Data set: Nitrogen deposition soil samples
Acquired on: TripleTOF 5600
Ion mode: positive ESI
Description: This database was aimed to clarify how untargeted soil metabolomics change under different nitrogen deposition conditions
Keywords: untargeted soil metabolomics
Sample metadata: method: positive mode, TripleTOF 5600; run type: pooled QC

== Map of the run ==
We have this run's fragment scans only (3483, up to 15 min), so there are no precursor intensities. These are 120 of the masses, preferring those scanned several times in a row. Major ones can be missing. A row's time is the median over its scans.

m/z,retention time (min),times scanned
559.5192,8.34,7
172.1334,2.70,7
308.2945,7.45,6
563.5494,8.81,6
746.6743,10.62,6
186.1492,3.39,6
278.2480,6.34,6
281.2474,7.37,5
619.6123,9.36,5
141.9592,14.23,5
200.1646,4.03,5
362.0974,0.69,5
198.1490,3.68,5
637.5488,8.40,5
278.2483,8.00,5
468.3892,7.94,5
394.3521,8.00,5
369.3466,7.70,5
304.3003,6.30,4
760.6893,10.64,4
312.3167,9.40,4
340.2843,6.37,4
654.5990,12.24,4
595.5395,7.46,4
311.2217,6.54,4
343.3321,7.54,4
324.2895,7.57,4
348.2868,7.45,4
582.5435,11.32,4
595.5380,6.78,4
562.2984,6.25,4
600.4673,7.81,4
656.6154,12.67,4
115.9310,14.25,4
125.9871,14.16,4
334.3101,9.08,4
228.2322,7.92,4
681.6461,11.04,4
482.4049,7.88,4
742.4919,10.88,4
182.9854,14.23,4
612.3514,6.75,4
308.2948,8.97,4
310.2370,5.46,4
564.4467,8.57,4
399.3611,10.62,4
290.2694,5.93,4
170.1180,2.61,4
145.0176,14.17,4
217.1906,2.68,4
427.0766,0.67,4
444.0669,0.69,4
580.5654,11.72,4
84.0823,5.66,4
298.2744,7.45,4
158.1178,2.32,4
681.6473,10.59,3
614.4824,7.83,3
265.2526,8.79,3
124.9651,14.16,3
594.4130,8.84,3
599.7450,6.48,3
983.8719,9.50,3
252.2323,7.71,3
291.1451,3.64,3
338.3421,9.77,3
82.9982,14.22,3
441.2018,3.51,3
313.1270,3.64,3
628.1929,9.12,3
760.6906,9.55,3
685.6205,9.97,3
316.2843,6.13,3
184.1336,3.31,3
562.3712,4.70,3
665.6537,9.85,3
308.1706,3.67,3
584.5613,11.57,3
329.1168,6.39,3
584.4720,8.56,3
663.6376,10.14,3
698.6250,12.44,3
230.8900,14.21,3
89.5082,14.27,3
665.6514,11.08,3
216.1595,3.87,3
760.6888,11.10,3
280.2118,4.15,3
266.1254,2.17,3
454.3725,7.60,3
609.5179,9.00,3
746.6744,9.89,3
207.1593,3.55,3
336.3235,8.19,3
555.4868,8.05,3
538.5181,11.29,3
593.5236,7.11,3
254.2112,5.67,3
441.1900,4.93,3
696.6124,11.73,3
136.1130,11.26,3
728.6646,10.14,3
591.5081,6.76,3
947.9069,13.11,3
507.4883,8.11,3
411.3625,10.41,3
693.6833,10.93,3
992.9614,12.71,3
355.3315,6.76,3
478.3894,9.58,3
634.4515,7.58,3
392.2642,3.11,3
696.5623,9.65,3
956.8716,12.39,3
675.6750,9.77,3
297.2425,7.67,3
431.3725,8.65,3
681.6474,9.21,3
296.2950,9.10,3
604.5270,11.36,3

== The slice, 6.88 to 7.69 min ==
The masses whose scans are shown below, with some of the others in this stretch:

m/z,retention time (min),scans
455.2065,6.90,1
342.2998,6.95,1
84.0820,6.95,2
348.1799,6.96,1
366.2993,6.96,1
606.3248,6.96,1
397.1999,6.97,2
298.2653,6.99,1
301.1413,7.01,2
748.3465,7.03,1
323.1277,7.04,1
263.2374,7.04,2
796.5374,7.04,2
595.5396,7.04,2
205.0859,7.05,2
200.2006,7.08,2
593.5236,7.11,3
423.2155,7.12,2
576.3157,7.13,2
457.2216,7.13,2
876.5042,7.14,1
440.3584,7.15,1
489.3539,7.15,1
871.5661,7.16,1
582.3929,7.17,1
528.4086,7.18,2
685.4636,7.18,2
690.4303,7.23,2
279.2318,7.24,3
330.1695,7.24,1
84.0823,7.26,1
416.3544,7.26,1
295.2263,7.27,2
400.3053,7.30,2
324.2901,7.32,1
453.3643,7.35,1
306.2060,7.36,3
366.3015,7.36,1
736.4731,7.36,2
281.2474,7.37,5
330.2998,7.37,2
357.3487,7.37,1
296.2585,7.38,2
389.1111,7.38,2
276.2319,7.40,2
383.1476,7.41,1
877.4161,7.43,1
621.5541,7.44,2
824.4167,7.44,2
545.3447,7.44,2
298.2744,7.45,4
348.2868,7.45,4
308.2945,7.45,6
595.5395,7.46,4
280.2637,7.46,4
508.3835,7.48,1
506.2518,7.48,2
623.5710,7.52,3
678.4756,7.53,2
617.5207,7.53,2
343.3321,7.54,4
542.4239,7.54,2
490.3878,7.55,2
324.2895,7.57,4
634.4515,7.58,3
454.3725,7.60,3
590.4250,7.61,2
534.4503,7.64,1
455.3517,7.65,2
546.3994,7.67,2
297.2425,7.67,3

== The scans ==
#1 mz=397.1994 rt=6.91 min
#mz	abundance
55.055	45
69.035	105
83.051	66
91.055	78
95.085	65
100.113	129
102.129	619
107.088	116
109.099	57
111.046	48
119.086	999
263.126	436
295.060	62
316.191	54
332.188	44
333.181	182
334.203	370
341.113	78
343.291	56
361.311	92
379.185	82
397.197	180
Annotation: Tentative composition C24H29O5+. This scan alone may not settle the call. (p = 0.81).
Fragment ions:
55.055 = C4H7+
69.035 = C4H5O+
91.055 = C7H7+
95.085 = C7H11+
111.046 = C6H7O2+
119.086 = C9H11+
263.126 = C15H19O4+ loss of C9H10O
397.197 = C24H29O5+ (precursor)

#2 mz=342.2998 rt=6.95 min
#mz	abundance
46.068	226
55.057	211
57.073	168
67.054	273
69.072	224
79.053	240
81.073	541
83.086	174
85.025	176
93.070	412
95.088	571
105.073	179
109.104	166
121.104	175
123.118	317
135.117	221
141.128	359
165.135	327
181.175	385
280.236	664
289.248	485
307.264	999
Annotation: Tentative composition C20H40NO3+. Much of the strong signal is not assigned to this ion.

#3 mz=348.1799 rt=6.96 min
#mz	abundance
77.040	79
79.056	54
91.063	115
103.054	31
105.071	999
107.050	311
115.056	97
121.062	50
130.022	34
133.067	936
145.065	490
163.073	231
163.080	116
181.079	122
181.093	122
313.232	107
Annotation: C19H26NO5+; most likely C19H22O5 as [M+NH4]+. No structure assigned. (p = 0.71).
Fragment ions:
77.040 = C6H5+
79.056 = C6H7+
105.071 = C8H9+
107.050 = C7H7O+
115.056 = C9H7+
133.067 = C9H9O+
145.065 = C10H9O+
Structure candidates for C19H22O5 [M+NH4]+, most likely first:
OCC(O)COc1ccc(Cc2ccc(OCC3CO3)cc2)cc1 0.09
OCC(O)COc1ccccc1Cc1ccccc1OCC1CO1 0.06
OCC(O)COc1ccccc1Cc1ccc(OCC2CO2)cc1 0.05
other 0.80

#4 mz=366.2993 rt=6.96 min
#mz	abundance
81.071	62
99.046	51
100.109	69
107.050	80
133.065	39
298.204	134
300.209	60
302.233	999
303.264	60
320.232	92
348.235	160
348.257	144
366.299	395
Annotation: Tentative composition C20H41NNaO3+. Another ion of the same compound would help confirm this. Much of the strong signal is not assigned to this ion.

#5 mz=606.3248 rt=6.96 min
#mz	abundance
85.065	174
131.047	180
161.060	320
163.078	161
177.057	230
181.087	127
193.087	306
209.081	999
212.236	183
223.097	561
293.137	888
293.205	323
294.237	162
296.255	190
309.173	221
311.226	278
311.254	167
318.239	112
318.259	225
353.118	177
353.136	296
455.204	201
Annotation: Tentative composition C32H48NO10+. This scan alone may not settle the call. (p = 0.90).
Fragment ions:
85.065 = C5H9O+
161.060 = C10H9O2+
177.057 = C10H9O3+
181.087 = C10H13O3+
193.087 = C11H13O3+
209.081 = C11H13O4+
212.236 = C14H30N+
223.097 = C12H15O4+
293.137 = C16H21O5+

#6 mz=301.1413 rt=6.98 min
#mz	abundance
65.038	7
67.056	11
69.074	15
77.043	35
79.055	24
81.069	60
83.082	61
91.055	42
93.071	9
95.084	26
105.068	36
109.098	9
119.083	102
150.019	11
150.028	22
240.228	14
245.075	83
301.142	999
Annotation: Tentative composition C16H22NaO4+. This scan alone may not settle the call. (p = 0.68).
Fragment ions:
67.056 = C5H7+
79.055 = C6H7+
91.055 = C7H7+
93.071 = C7H9+
301.142 = C16H22NaO4+ (precursor)

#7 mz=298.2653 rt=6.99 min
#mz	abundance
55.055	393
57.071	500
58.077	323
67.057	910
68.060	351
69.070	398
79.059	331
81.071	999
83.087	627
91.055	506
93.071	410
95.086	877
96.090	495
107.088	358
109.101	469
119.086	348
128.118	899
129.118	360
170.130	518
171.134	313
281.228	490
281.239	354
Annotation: Tentative composition C18H34NO2+. The selected precursor is its M+2 isotope peak. (p = 0.53)

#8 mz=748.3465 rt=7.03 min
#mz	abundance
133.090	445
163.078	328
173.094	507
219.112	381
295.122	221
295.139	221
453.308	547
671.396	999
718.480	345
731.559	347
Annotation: Candidate ion formulas, none certain: C41H54N3O6S2+ 0.17.

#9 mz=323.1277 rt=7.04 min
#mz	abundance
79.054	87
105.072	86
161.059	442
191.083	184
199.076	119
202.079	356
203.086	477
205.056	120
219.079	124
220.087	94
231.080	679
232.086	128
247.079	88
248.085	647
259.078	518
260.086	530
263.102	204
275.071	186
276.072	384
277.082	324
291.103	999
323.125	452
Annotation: Ion formula C20H19O4+; adduct and structure open. (p = 1.00).
Fragment ions:
79.054 = C6H7+
105.072 = C8H9+
161.059 = C10H9O2+ loss of C10H10O2
199.076 = C13H11O2+ loss of C7H8O2
203.086 = C16H11+ loss of C4H8O4
219.079 = C16H11O+ loss of C4H8O3
231.080 = C17H11O+ loss of C3H8O3
259.078 = C18H11O2+
275.071 = C18H11O3+
291.103 = C19H15O3+ loss of CH4O
323.125 = C20H19O4+ (precursor)

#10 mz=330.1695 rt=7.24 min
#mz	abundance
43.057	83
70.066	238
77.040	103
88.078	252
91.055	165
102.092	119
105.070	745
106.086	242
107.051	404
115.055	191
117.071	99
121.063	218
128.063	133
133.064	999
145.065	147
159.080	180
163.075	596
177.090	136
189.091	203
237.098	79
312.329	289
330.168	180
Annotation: Ion formula C19H24NO4+; adduct and structure open. (p = 1.00).
Fragment ions:
77.040 = C6H5+
91.055 = C7H7+
105.070 = C8H9+
107.051 = C7H7O+
115.055 = C9H7+
117.071 = C9H9+
133.064 = C9H9O+ loss of C10H15NO3
145.065 = C10H9O+ loss of C9H15NO3
159.080 = C11H11O+ loss of C8H13NO3
163.075 = C10H11O2+ loss of C9H13NO2
177.090 = C11H13O2+ loss of C8H11NO2
189.091 = C12H13O2+ loss of C7H11NO2
330.168 = C19H24NO4+ (precursor)

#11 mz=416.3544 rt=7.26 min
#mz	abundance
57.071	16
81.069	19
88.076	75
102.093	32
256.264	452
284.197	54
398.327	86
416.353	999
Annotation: By mass alone: 88.076 C4H10NO+. Candidate ion formulas, none certain: C27H46NO2+ 0.50.

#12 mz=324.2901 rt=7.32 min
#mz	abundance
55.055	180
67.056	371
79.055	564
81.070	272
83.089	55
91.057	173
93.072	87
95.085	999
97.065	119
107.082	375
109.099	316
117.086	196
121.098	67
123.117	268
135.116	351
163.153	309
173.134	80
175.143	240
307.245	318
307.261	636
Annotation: Ion formula C20H38NO2+; adduct and structure open. (p = 0.97).
Fragment ions:
55.055 = C4H7+
67.056 = C5H7+
79.055 = C6H7+
81.070 = C6H9+
93.072 = C7H9+
95.085 = C7H11+
97.065 = C6H9O+
123.117 = C9H15+
135.116 = C10H15+ loss of C10H23NO2
173.134 = C13H17+
307.261 = C20H35O2+ loss of NH3

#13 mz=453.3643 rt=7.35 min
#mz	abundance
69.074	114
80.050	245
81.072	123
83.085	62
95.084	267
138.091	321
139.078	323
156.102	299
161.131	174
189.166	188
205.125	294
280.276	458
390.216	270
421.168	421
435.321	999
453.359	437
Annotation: By mass alone: 83.085 C6H11+, 81.072 C6H9+.

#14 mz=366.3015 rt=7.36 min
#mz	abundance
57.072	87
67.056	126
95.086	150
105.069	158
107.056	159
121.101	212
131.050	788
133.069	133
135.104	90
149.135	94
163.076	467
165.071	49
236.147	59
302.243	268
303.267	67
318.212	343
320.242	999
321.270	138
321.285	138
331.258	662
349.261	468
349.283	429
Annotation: Tentative composition C22H40NO3+. This scan alone may not settle the call. Much of the strong signal is not assigned to this ion.

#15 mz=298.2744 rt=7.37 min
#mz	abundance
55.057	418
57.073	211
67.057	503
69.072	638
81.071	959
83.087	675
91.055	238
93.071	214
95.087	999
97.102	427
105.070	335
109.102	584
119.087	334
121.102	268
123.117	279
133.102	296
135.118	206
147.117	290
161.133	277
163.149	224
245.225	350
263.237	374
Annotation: Ion formula C18H36NO2+; adduct and structure open. (p = 1.00).
Fragment ions:
81.071 = C6H9+
83.087 = C6H11+
91.055 = C7H7+
93.071 = C7H9+
95.087 = C7H11+
97.102 = C7H13+
105.070 = C8H9+
109.102 = C8H13+ loss of C10H23NO2
119.087 = C9H11+
121.102 = C9H13+
123.117 = C9H15+ loss of C9H21NO2
133.102 = C10H13+
135.118 = C10H15+
147.117 = C11H15+
161.133 = C12H17+
163.149 = C12H19+
245.225 = C18H29+ loss of 2 H2O + NH3
263.237 = C18H31O+ loss of H2O + NH3

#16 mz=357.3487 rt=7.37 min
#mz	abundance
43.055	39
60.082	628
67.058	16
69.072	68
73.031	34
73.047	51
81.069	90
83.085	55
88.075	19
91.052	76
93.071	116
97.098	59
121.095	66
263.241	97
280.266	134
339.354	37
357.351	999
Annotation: Tentative composition C21H45N2O2+. This scan alone may not settle the call. (p = 0.74).
Fragment ions:
43.055 = C3H7+
60.082 = C3H10N+
81.069 = C6H9+
83.085 = C6H11+
91.052 = C2H7N2O2+
93.071 = C7H9+
280.266 = C18H34NO+
357.351 = C21H45N2O2+ (precursor)

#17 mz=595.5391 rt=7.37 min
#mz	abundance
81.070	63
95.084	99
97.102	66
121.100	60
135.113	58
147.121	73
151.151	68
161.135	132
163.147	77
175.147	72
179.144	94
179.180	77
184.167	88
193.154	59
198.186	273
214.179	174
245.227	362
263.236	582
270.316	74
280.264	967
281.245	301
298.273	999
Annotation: Ion formula C36H71N2O4+; adduct and structure open. (p = 0.99).
Fragment ions:
81.070 = C6H9+
97.102 = C7H13+
121.100 = C9H13+
135.113 = C5H15N2O2+
161.135 = C12H17+
175.147 = C13H19+
179.144 = C12H19O+
179.180 = C13H23+
193.154 = C8H21N2O3+
198.186 = C12H24NO+
214.179 = C12H24NO2+
245.227 = C18H29+
270.316 = C18H40N+
280.264 = C18H34NO+
298.273 = C18H36NO2+

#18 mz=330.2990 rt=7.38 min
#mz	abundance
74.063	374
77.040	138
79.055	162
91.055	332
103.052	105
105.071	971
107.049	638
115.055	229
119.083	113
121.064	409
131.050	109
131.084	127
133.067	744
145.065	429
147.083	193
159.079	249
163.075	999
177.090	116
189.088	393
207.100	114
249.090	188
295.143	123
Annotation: Tentative composition C19H40NO3+.

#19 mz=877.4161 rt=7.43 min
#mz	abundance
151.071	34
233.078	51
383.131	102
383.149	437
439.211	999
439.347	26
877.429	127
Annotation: Tentative composition C52H61O12+. Another ion of the same compound would help confirm this. (p = 0.75).
Fragment ions:
383.149 = C22H23O6+

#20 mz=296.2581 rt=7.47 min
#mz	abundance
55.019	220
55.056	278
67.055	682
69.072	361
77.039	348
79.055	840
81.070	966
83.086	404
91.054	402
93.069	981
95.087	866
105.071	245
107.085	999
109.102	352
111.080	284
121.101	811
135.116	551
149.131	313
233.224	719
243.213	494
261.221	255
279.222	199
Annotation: Ion formula C18H34NO2+; adduct and structure open. (p = 0.91).
Fragment ions:
55.019 = C3H3O+
55.056 = C4H7+
67.055 = C5H7+
77.039 = C6H5+
79.055 = C6H7+
81.070 = C6H9+
83.086 = C6H11+
91.054 = C7H7+
93.069 = C7H9+
95.087 = C7H11+
105.071 = C8H9+
107.085 = C8H11+ loss of C10H23NO2
109.102 = C8H13+ loss of C10H21NO2
111.080 = C7H11O+ loss of C11H23NO
121.101 = C9H13+ loss of C9H21NO2
135.116 = C10H15+ loss of C8H19NO2
243.213 = C18H27+ loss of 2 H2O + NH3
261.221 = C18H29O+ loss of H2O + NH3

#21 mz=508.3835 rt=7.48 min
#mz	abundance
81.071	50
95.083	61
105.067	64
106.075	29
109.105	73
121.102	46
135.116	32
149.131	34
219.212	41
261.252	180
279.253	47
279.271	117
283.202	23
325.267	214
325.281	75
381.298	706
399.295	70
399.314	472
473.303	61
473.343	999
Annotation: C26H54NO8+; most likely C26H50O8 as [M+NH4]+. No structure assigned. (p = 0.94). Likely class: Glycerolipids.
Fragment ions:
81.071 = C6H9+
121.102 = C9H13+
219.212 = C16H27+
279.271 = C19H35O+
381.298 = C23H41O4+
399.314 = C23H43O5+
473.343 = C26H49O7+ loss of H2O + NH3
Structure candidates for C26H50O8 [M+NH4]+, most likely first:
bis(2,3-dihydroxypropyl) icosanedioate, O=C(CCCCCCCCCCCCCCCCCCC(=O)OCC(O)CO)OCC(O)CO 0.44
O=C(CCCCCCCCCCCCCCCCCCC(=O)OC(CO)CO)OC(CO)CO (in silico) 0.06
bis(2,3-dihydroxypropyl) 2-ethyloctadecanedioate, CCC(CCCCCCCCCCCCCCCC(=O)OCC(O)CO)C(=O)OCC(O)CO 0.03
other 0.47

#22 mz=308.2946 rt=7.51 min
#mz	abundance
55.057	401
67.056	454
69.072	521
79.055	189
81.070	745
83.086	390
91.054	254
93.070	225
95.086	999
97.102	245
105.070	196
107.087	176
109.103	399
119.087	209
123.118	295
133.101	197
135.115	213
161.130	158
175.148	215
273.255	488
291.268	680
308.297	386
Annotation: Ion formula C20H38NO+; adduct and structure open. (p = 1.00).
Fragment ions:
67.056 = C5H7+
69.072 = C5H9+
79.055 = C6H7+
81.070 = C6H9+
83.086 = C6H11+
91.054 = C7H7+
93.070 = C7H9+
95.086 = C7H11+
97.102 = C7H13+
105.070 = C8H9+
107.087 = C8H11+
109.103 = C8H13+ loss of C12H25NO
119.087 = C9H11+
123.118 = C9H15+ loss of C11H23NO
133.101 = C10H13+
273.255 = C20H33+ loss of H2O + NH3
291.268 = C20H35O+ loss of NH3
308.297 = C20H38NO+ (precursor)

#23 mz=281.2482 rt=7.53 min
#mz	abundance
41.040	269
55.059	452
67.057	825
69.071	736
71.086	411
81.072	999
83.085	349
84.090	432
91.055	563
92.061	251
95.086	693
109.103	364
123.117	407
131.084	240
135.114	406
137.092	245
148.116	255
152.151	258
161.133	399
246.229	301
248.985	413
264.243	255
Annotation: Ion formula C18H33O2+; adduct and structure open. (p = 1.00).
Fragment ions:
41.040 = C3H5+
69.071 = C5H9+
71.086 = C5H11+
81.072 = C6H9+
83.085 = C6H11+ loss of C12H22O2
91.055 = C7H7+
95.086 = C7H11+ loss of C11H22O2
109.103 = C8H13+ loss of C10H20O2
123.117 = C9H15+ loss of C9H18O2

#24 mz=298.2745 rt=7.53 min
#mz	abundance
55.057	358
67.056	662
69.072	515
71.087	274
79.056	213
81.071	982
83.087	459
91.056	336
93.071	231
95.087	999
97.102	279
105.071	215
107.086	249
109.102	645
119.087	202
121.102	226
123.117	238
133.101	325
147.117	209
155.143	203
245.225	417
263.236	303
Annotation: Ion formula C18H36NO2+; adduct and structure open. (p = 1.00).
Fragment ions:
67.056 = C5H7+
69.072 = C5H9+
71.087 = C5H11+
79.056 = C6H7+
81.071 = C6H9+
83.087 = C6H11+
91.056 = C7H7+
93.071 = C7H9+
95.087 = C7H11+
97.102 = C7H13+
105.071 = C8H9+
107.086 = C8H11+
109.102 = C8H13+ loss of C10H23NO2
119.087 = C9H11+
121.102 = C9H13+
123.117 = C9H15+ loss of C9H21NO2
133.101 = C10H13+
147.117 = C11H15+
155.143 = C10H19O+ loss of C8H17NO
245.225 = C18H29+ loss of 2 H2O + NH3
263.236 = C18H31O+ loss of H2O + NH3

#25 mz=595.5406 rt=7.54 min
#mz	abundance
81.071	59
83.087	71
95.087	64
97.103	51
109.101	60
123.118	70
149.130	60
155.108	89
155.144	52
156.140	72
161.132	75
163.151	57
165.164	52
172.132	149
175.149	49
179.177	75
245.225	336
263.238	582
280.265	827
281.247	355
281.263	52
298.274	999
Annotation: Ion formula C36H71N2O4+; adduct and structure open. (p = 0.99).
Fragment ions:
81.071 = C6H9+
83.087 = C6H11+
95.087 = C7H11+
97.103 = C7H13+
109.101 = C8H13+
123.118 = C9H15+
149.130 = C6H17N2O2+
155.108 = C9H15O2+
155.144 = C10H19O+
156.140 = C9H18NO+
161.132 = C12H17+
165.164 = C12H21+
172.132 = C9H18NO2+
175.149 = C13H19+
263.238 = C18H31O+
280.265 = C18H34NO+
281.247 = C18H33O2+
298.274 = C18H36NO2+

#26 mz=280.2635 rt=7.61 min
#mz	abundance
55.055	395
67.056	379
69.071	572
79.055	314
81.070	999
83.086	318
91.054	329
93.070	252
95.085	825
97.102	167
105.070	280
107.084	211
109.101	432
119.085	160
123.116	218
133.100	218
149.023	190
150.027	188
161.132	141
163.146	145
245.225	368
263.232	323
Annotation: A weak lead: FA 18:2 amide, C18H33NO, [M+H]+. (p = 0.65).
Fragment ions:
55.055 = C4H7+
67.056 = C5H7+
69.071 = C5H9+
79.055 = C6H7+
81.070 = C6H9+ loss of C12H25NO
83.086 = C6H11+ loss of C12H23NO
91.054 = C7H7+
93.070 = C7H9+ loss of C11H25NO
95.085 = C7H11+ loss of C11H23NO
97.102 = C7H13+ loss of C11H21NO
105.070 = C8H9+
107.084 = C8H11+ loss of C10H23NO
109.101 = C8H13+ loss of C10H21NO
119.085 = C9H11+
123.116 = C9H15+ loss of C9H19NO
245.225 = C18H29+ loss of H2O + NH3

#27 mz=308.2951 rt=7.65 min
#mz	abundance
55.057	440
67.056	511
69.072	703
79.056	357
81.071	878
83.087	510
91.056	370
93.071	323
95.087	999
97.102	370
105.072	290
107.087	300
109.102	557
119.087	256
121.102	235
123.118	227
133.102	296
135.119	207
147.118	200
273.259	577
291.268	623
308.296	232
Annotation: C20H38NO+; most likely C20H37NO as [M+H]+. No structure assigned. (p = 0.86).
Fragment ions:
79.056 = C6H7+
81.071 = C6H9+
83.087 = C6H11+
91.056 = C7H7+
93.071 = C7H9+
95.087 = C7H11+
97.102 = C7H13+
105.072 = C8H9+
107.087 = C8H11+
109.102 = C8H13+ loss of C12H25NO
119.087 = C9H11+
121.102 = C9H13+ loss of C11H25NO
123.118 = C9H15+ loss of C11H23NO
133.102 = C10H13+
135.119 = C10H15+ loss of C10H23NO
147.118 = C11H15+
273.259 = C20H33+ loss of H2O + NH3
291.268 = C20H35O+ loss of NH3
308.296 = C20H38NO+ (precursor)

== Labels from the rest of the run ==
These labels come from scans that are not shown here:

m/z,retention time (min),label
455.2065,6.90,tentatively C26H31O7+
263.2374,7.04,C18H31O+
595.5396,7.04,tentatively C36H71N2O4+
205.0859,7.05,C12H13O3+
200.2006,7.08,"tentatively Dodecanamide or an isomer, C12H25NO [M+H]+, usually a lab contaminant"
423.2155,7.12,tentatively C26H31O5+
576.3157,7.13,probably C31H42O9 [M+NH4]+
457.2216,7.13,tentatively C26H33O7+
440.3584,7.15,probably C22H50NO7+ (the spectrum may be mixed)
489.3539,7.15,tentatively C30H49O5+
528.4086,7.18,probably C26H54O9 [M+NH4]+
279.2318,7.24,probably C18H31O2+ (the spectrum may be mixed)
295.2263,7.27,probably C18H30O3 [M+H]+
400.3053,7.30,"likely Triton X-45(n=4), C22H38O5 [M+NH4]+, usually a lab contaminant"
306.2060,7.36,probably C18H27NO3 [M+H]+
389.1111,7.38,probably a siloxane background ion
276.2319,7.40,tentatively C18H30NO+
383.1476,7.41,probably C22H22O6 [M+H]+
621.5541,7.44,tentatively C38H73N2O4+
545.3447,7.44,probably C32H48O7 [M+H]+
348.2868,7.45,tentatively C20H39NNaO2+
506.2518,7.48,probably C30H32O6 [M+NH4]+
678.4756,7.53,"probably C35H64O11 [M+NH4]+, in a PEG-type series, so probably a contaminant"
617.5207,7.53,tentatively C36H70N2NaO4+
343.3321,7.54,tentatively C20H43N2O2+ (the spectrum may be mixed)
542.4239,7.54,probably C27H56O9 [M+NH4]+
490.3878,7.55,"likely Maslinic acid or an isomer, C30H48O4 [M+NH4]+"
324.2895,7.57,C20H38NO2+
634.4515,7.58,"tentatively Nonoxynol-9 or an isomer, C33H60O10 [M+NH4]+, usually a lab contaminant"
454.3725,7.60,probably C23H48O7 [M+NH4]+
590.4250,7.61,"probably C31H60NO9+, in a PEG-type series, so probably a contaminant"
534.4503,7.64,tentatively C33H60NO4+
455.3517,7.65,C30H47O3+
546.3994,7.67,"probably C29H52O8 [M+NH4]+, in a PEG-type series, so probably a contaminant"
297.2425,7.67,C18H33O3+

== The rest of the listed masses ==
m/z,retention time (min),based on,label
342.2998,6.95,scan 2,tentatively C20H40NO3+ (the spectrum may be mixed)
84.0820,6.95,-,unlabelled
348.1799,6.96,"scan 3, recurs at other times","probably C19H22O5 [M+NH4]+ (perhaps background, or a peak's tail)"
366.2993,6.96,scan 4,tentatively C20H41NNaO3+ (the spectrum may be mixed)
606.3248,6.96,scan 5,tentatively C32H48NO10+
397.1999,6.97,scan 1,tentatively C24H29O5+
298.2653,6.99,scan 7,perhaps an isotope peak of C18H34NO2+
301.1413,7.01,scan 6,tentatively C16H22NaO4+
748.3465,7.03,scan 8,unlabelled
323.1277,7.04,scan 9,C20H19O4+
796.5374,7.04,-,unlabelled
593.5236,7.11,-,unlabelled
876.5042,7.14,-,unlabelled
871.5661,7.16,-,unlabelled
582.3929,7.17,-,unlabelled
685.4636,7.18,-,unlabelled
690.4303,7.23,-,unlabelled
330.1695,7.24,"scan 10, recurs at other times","C19H24NO4+ (perhaps background, or a peak's tail)"
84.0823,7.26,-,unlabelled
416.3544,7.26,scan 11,unlabelled
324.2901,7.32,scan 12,C20H38NO2+
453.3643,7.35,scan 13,unlabelled
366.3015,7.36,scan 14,tentatively C22H40NO3+ (the spectrum may be mixed)
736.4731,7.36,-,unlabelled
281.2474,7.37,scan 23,C18H33O2+
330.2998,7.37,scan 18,tentatively C19H40NO3+
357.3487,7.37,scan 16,tentatively C21H45N2O2+
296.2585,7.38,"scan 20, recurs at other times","C18H34NO2+ (perhaps background, or a peak's tail)"
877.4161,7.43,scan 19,tentatively C52H61O12+
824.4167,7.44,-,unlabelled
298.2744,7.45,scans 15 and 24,C18H36NO2+
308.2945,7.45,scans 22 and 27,probably C20H37NO [M+H]+
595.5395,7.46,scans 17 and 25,C36H71N2O4+
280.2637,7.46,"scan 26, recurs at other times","tentatively FA 18:2 amide, C18H33NO [M+H]+ (perhaps background, or a peak's tail)"
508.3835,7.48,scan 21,probably C26H50O8 [M+NH4]+
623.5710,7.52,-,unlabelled